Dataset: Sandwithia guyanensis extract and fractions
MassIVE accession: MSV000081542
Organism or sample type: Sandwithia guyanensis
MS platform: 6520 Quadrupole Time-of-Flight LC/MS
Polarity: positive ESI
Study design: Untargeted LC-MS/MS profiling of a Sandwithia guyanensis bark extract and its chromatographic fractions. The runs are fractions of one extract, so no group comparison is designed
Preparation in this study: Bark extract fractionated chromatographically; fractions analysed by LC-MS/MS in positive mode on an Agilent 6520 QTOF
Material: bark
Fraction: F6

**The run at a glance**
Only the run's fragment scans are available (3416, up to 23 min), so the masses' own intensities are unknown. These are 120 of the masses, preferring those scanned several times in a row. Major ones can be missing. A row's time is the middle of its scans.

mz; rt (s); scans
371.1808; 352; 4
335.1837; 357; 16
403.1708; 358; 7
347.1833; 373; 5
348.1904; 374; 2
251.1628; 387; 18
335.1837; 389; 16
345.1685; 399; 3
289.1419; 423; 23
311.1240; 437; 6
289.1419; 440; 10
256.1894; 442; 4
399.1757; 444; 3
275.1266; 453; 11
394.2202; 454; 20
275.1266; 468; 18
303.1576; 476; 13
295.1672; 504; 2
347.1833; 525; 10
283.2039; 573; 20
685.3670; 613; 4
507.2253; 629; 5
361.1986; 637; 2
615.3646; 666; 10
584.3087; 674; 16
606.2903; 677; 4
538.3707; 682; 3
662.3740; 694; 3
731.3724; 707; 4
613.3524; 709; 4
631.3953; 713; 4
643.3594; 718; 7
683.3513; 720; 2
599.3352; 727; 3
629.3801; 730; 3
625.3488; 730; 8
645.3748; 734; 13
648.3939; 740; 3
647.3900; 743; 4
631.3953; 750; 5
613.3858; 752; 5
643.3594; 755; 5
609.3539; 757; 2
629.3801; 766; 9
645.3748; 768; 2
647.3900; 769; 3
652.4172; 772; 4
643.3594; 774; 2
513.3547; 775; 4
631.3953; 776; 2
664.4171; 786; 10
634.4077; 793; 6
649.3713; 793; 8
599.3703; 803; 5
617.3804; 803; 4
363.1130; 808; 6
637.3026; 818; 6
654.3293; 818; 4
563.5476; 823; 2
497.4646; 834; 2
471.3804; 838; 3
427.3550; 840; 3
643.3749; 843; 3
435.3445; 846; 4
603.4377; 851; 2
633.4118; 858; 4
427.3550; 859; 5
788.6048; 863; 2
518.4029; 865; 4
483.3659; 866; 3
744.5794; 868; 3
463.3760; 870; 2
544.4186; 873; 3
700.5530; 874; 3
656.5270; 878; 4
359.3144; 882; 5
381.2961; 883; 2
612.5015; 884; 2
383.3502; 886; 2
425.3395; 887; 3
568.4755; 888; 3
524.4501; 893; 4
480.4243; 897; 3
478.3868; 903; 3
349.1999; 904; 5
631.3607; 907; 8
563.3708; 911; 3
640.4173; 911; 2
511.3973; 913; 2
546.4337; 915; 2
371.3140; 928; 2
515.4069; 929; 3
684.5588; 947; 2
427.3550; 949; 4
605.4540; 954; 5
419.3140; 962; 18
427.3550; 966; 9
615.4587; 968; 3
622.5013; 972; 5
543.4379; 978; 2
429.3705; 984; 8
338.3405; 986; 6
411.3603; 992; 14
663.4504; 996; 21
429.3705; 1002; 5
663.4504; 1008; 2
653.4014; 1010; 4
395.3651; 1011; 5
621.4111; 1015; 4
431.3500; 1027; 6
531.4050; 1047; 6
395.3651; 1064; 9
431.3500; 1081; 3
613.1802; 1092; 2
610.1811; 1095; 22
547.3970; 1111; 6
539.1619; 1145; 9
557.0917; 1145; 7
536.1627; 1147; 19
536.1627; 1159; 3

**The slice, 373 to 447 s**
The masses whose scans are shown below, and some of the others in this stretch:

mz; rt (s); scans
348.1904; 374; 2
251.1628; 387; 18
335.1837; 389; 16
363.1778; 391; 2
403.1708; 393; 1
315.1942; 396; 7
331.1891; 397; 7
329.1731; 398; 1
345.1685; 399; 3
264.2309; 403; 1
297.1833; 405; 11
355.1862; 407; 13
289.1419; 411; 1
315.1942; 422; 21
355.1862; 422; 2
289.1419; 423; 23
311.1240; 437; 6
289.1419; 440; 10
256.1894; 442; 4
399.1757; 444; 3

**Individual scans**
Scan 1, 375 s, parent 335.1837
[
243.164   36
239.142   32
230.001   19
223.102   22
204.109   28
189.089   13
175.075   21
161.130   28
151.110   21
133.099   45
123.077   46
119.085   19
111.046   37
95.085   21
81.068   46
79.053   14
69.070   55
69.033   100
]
C19H27O5+; most likely C19H26O5 as [M+H]+. No structure assigned. Much of the strong signal is not assigned to this ion.

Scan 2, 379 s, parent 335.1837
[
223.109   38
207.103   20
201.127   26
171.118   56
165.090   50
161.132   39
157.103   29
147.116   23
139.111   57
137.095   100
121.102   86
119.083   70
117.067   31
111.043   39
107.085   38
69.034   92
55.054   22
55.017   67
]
Composition C19H27O5+; not identified further. Confidence 0.90.
Assigned peaks:
  55.017 = C3H3O+
  55.054 = C4H7+
  69.034 = C4H5O+
  107.085 = C8H11+
  111.043 = C6H7O2+
  137.095 = C9H13O+
  139.111 = C9H15O+
  147.116 = C11H15+
  161.132 = C12H17+
  171.118 = C13H15+
  201.127 = C14H17O+

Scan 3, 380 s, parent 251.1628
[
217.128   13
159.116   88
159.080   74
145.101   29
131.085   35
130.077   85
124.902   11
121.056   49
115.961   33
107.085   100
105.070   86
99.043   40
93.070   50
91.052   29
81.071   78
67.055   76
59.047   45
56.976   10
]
Composition C15H23O3+; not identified further. Confidence 0.98.
Assigned peaks:
  67.055 = C5H7+
  81.071 = C6H9+
  93.070 = C7H9+
  99.043 = C5H7O2+
  105.070 = C8H9+
  107.085 = C8H11+
  131.085 = C10H11+
  145.101 = C11H13+
  159.116 = C12H15+

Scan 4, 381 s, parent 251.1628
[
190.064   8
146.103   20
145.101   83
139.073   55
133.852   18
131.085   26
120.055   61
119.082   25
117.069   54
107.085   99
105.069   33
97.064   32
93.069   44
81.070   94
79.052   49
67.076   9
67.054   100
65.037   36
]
Composition C15H23O3+; not identified further. Confidence 0.99.
Assigned peaks:
  67.054 = C5H7+
  81.070 = C6H9+
  93.069 = C7H9+
  97.064 = C6H9O+
  107.085 = C8H11+
  117.069 = C9H9+
  145.101 = C11H13+

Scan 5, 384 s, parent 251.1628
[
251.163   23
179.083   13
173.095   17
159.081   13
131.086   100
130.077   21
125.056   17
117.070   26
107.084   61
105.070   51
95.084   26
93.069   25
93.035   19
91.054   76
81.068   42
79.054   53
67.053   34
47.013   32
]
Composition C15H23O3+; not identified further. Confidence 1.00.
Structure candidates for C15H22O3 [M+H]+, most likely first:
  Arbusculin A, C=C1C(=O)OC2C1CCC1(C)CCCC(C)(O)C21 13%
  not listed 87%
Assigned peaks:
  47.013 = CH3O2+
  67.053 = C5H7+
  79.054 = C6H7+
  91.054 = C7H7+
  93.069 = C7H9+
  105.070 = C8H9+
  117.070 = C9H9+
  130.077 = C10H10+•
  131.086 = C10H11+
  251.163 = C15H23O3+ precursor

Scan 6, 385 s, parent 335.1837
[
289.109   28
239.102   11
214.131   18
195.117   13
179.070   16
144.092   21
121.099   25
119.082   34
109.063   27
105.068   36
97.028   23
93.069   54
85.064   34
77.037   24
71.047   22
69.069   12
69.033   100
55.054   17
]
Best ion formula, uncertain: C19H27O5+.

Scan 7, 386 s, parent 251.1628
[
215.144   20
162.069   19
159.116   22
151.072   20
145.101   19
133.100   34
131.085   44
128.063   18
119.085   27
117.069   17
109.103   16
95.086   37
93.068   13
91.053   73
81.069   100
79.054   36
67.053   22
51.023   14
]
Composition C15H23O3+; not identified further. Confidence 1.00.
Structure candidates for C15H22O3 [M+H]+, most likely first:
  Arbusculin A, C=C1C(=O)OC2C1CCC1(C)CCCC(C)(O)C21 38%
  Carabrone, C=C1C(=O)OC2CC3(C)C(CCC(C)O)C3CC12 4%
  not listed 58%
Assigned peaks:
  51.023 = C4H3+
  79.054 = C6H7+
  81.069 = C6H9+
  91.053 = C7H7+
  95.086 = C7H11+
  128.063 = C10H8+•
  133.100 = C10H13+
  145.101 = C11H13+
  159.116 = C12H15+

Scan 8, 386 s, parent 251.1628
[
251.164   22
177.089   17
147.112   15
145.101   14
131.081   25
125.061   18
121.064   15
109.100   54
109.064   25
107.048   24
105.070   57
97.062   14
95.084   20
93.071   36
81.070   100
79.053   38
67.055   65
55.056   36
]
Composition C15H23O3+; not identified further. Confidence 1.00.
Structure candidates for C15H22O3 [M+H]+, most likely first:
  Arbusculin A, C=C1C(=O)OC2C1CCC1(C)CCCC(C)(O)C21 7%
  FS-1, CC1=CC(O)C(C)(C2(C)CC(=O)C=C2CO)CC1 3%
  not listed 90%
Assigned peaks:
  67.055 = C5H7+
  79.053 = C6H7+
  81.070 = C6H9+
  93.071 = C7H9+
  105.070 = C8H9+
  109.064 = C7H9O+
  121.064 = C8H9O+
  125.061 = C7H9O2+
  145.101 = C11H13+
  251.164 = C15H23O3+ precursor

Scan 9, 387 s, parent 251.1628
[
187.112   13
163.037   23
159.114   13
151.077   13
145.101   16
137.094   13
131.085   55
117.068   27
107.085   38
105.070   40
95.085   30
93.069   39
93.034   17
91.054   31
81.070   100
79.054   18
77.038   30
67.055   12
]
Composition C15H23O3+; not identified further. Confidence 1.00.
Assigned peaks:
  77.038 = C6H5+
  79.054 = C6H7+
  81.070 = C6H9+
  91.054 = C7H7+
  93.034 = C6H5O+
  93.069 = C7H9+
  95.085 = C7H11+
  105.070 = C8H9+
  107.085 = C8H11+
  131.085 = C10H11+
  145.101 = C11H13+
  187.112 = C13H15O+

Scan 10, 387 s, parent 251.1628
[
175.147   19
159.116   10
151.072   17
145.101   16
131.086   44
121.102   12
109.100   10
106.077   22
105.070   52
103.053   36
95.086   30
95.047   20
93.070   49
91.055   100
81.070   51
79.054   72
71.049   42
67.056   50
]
C15H23O3+; most likely C15H22O3 as [M+H]+. No structure assigned. Confidence 0.91.
Assigned peaks:
  71.049 = C4H7O+
  79.054 = C6H7+
  81.070 = C6H9+
  91.055 = C7H7+
  93.070 = C7H9+
  95.086 = C7H11+
  105.070 = C8H9+
  106.077 = C8H10+•
  131.086 = C10H11+
  145.101 = C11H13+
  175.147 = C13H19+

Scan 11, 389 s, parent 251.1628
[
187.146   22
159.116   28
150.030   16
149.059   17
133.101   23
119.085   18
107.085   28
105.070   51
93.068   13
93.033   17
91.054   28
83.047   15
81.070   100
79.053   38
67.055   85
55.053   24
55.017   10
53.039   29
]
Composition C15H23O3+; not identified further. Confidence 1.00.
Assigned peaks:
  53.039 = C4H5+
  55.053 = C4H7+
  67.055 = C5H7+
  79.053 = C6H7+
  81.070 = C6H9+
  91.054 = C7H7+
  93.033 = C6H5O+
  105.070 = C8H9+
  107.085 = C8H11+
  119.085 = C9H11+
  133.101 = C10H13+
  149.059 = C9H9O2+
  159.116 = C12H15+

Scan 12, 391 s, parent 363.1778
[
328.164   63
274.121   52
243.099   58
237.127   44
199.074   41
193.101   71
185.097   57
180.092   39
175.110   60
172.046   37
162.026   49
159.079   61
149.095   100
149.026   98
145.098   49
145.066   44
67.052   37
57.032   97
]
By mass alone: 145.098 C6H13N2O2+. No formula scored well. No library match.

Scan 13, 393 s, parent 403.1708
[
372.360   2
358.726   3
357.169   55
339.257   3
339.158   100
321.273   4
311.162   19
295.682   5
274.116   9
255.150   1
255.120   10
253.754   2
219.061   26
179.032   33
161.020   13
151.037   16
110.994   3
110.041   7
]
Best ion formula, uncertain: C20H28NaO7+. Confidence 0.78.
Assigned peaks:
  151.037 = C6H8NaO3+
  179.032 = C7H8NaO4+
  255.120 = C11H20NaO5+
  311.162 = C18H24NaO3+
  339.158 = C19H24NaO4+
  357.169 = C19H26NaO5+

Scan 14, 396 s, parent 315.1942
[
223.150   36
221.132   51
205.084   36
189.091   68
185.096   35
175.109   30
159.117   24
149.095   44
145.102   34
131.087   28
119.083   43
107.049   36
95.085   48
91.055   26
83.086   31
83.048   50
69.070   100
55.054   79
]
Composition C20H27O3+; not identified further. Confidence 1.00.
Assigned peaks:
  55.054 = C4H7+
  69.070 = C5H9+
  83.048 = C5H7O+
  83.086 = C6H11+
  91.055 = C7H7+
  107.049 = C7H7O+
  145.102 = C11H13+
  149.095 = C10H13O+
  159.117 = C12H15+
  185.096 = C13H13O+
  189.091 = C12H13O2+
  221.132 = C17H17+

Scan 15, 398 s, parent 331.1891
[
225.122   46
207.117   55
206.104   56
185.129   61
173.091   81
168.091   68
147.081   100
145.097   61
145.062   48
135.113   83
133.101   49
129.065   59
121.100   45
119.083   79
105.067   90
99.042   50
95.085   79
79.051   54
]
Composition C20H27O4+; not identified further. Much of the strong signal is not assigned to this ion.

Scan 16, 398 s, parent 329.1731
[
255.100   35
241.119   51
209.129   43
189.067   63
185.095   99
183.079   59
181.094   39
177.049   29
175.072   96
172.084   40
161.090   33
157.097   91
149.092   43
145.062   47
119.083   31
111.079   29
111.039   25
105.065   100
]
Best ion formula, uncertain: C20H25O4+. Much of the strong signal is not assigned to this ion.

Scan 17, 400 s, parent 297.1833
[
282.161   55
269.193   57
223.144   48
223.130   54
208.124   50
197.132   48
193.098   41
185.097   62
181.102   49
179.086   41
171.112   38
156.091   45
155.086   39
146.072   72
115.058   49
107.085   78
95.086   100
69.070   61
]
Best ion formula, uncertain: C20H25O2+. Confidence 0.87.
Assigned peaks:
  69.070 = C5H9+
  95.086 = C7H11+
  107.085 = C8H11+
  146.072 = C10H10O+•
  155.086 = C12H11+
  179.086 = C14H11+
  181.102 = C14H13+
  185.097 = C13H13O+
  197.132 = C15H17+
  282.161 = C19H22O2+•

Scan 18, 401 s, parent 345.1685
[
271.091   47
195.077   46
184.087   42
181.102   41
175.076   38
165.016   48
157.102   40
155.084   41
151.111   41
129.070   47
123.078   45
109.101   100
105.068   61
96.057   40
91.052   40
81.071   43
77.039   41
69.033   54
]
Composition C20H25O5+; not identified further.

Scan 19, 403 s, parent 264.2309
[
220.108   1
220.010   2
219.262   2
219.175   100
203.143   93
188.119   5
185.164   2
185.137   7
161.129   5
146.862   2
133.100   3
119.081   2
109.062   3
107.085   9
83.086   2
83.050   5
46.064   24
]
Losses from the precursor: C2H7N to 219.175. By mass alone: 83.050 C5H7O+. Tentative formulas, best first: C17H30NO+, score 0.23. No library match.

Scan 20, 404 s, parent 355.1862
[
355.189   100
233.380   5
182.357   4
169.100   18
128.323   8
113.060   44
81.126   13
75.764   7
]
Best ion formula, uncertain: C20H28NaO4+. This scan alone may not settle the call. Confidence 0.89.
Assigned peaks:
  113.060 = C6H9O2+
  169.100 = C13H13+
  355.189 = C20H28NaO4+ precursor

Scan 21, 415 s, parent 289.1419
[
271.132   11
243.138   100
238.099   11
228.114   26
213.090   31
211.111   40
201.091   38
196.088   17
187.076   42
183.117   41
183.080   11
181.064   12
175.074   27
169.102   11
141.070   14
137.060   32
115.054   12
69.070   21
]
C17H21O4+; most likely C17H20O4 as [M+H]+. No structure assigned. Confidence 0.89.
Assigned peaks:
  69.070 = C5H9+
  115.054 = C9H7+
  137.060 = C8H9O2+
  141.070 = C11H9+
  169.102 = C13H13+
  183.080 = C13H11O+
  183.117 = C14H15+
  187.076 = C12H11O2+
  196.088 = C14H12O+•
  201.091 = C13H13O2+
  211.111 = C15H15O+
  213.090 = C14H13O2+
  228.114 = C15H16O2+•
  238.099 = C16H14O2+•
  243.138 = C16H19O2+
  271.132 = C17H19O3+

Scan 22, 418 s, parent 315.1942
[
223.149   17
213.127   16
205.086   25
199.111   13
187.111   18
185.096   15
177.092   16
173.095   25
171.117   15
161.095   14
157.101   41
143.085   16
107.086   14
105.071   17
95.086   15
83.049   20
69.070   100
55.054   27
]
C20H27O3+; most likely C20H26O3 as [M+H]+. No structure assigned. Confidence 0.78.
Assigned peaks:
  55.054 = C4H7+
  69.070 = C5H9+
  83.049 = C5H7O+
  95.086 = C7H11+
  105.071 = C8H9+
  107.086 = C8H11+
  143.085 = C11H11+
  157.101 = C12H13+
  171.117 = C13H15+
  173.095 = C12H13O+
  177.092 = C11H13O2+
  185.096 = C13H13O+
  199.111 = C14H15O+
  205.086 = C12H13O3+
  213.127 = C15H17O+
  223.149 = C17H19+

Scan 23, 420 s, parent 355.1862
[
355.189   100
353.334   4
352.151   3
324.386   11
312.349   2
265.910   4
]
Best ion formula, uncertain: C20H28NaO4+. This scan alone may not settle the call.

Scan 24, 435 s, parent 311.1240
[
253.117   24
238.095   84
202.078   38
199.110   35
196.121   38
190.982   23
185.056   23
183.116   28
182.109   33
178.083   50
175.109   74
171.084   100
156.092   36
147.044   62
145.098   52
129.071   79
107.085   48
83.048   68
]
Composition C17H20NaO4+; not identified further. This ion alone may not settle the call.

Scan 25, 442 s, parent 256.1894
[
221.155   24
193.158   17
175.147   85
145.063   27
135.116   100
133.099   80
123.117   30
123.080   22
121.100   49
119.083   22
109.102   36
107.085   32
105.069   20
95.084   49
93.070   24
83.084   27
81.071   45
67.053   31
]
Best ion formula, uncertain: C14H26NO3+. This scan alone may not settle the call.

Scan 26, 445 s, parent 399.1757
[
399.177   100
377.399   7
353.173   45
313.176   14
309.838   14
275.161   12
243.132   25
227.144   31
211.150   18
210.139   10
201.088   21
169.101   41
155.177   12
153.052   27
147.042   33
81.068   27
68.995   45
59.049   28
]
Best ion formula, uncertain: C21H28NaO6+. Confidence 0.84.
Assigned peaks:
  59.049 = C3H7O+
  68.995 = CH2NaO2+
  147.042 = C7H8NaO2+
  153.052 = C6H10NaO3+
  169.101 = C13H13+
  201.088 = C11H14NaO2+
  275.161 = C15H24NaO3+
  313.176 = C18H26NaO3+
  353.173 = C20H26NaO4+
  399.177 = C21H28NaO6+ precursor

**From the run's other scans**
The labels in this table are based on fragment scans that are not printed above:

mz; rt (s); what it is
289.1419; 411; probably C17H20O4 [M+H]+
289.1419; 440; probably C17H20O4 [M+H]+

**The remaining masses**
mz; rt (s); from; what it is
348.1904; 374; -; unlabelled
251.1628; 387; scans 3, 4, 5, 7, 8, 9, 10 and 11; probably C15H22O3 [M+H]+
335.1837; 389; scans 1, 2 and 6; probably C19H26O5 [M+H]+ (the spectrum may be mixed)
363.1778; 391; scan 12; unlabelled
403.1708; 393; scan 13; tentatively C20H28NaO7+
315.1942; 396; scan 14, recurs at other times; C20H27O3+ (perhaps background, or a peak's tail)
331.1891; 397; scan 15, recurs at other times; probably C20H27O4+ (the spectrum may be mixed) (perhaps background, or a peak's tail)
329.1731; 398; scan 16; tentatively C20H25O4+ (the spectrum may be mixed)
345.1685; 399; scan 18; probably C20H25O5+
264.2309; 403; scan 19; unlabelled
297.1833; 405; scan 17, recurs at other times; tentatively C20H25O2+ (perhaps background, or a peak's tail)
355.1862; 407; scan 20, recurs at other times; tentatively C20H28NaO4+ (perhaps background, or a peak's tail)
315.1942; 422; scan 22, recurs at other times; probably C20H26O3 [M+H]+ (perhaps background, or a peak's tail)
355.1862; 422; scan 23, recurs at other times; tentatively C20H28NaO4+ (perhaps background, or a peak's tail)
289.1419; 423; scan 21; probably C17H20O4 [M+H]+
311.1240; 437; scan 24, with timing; probably [M+Na]+ of the molecule that gives 289.1419 (C17H20O4)
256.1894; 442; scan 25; tentatively C14H26NO3+
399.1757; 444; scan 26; tentatively C21H28NaO6+

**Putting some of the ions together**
- At 440 s, 2 masses probably come from one molecule, C17H20O4: 289.1419 [M+H]+ and 311.1240 [M+Na]+.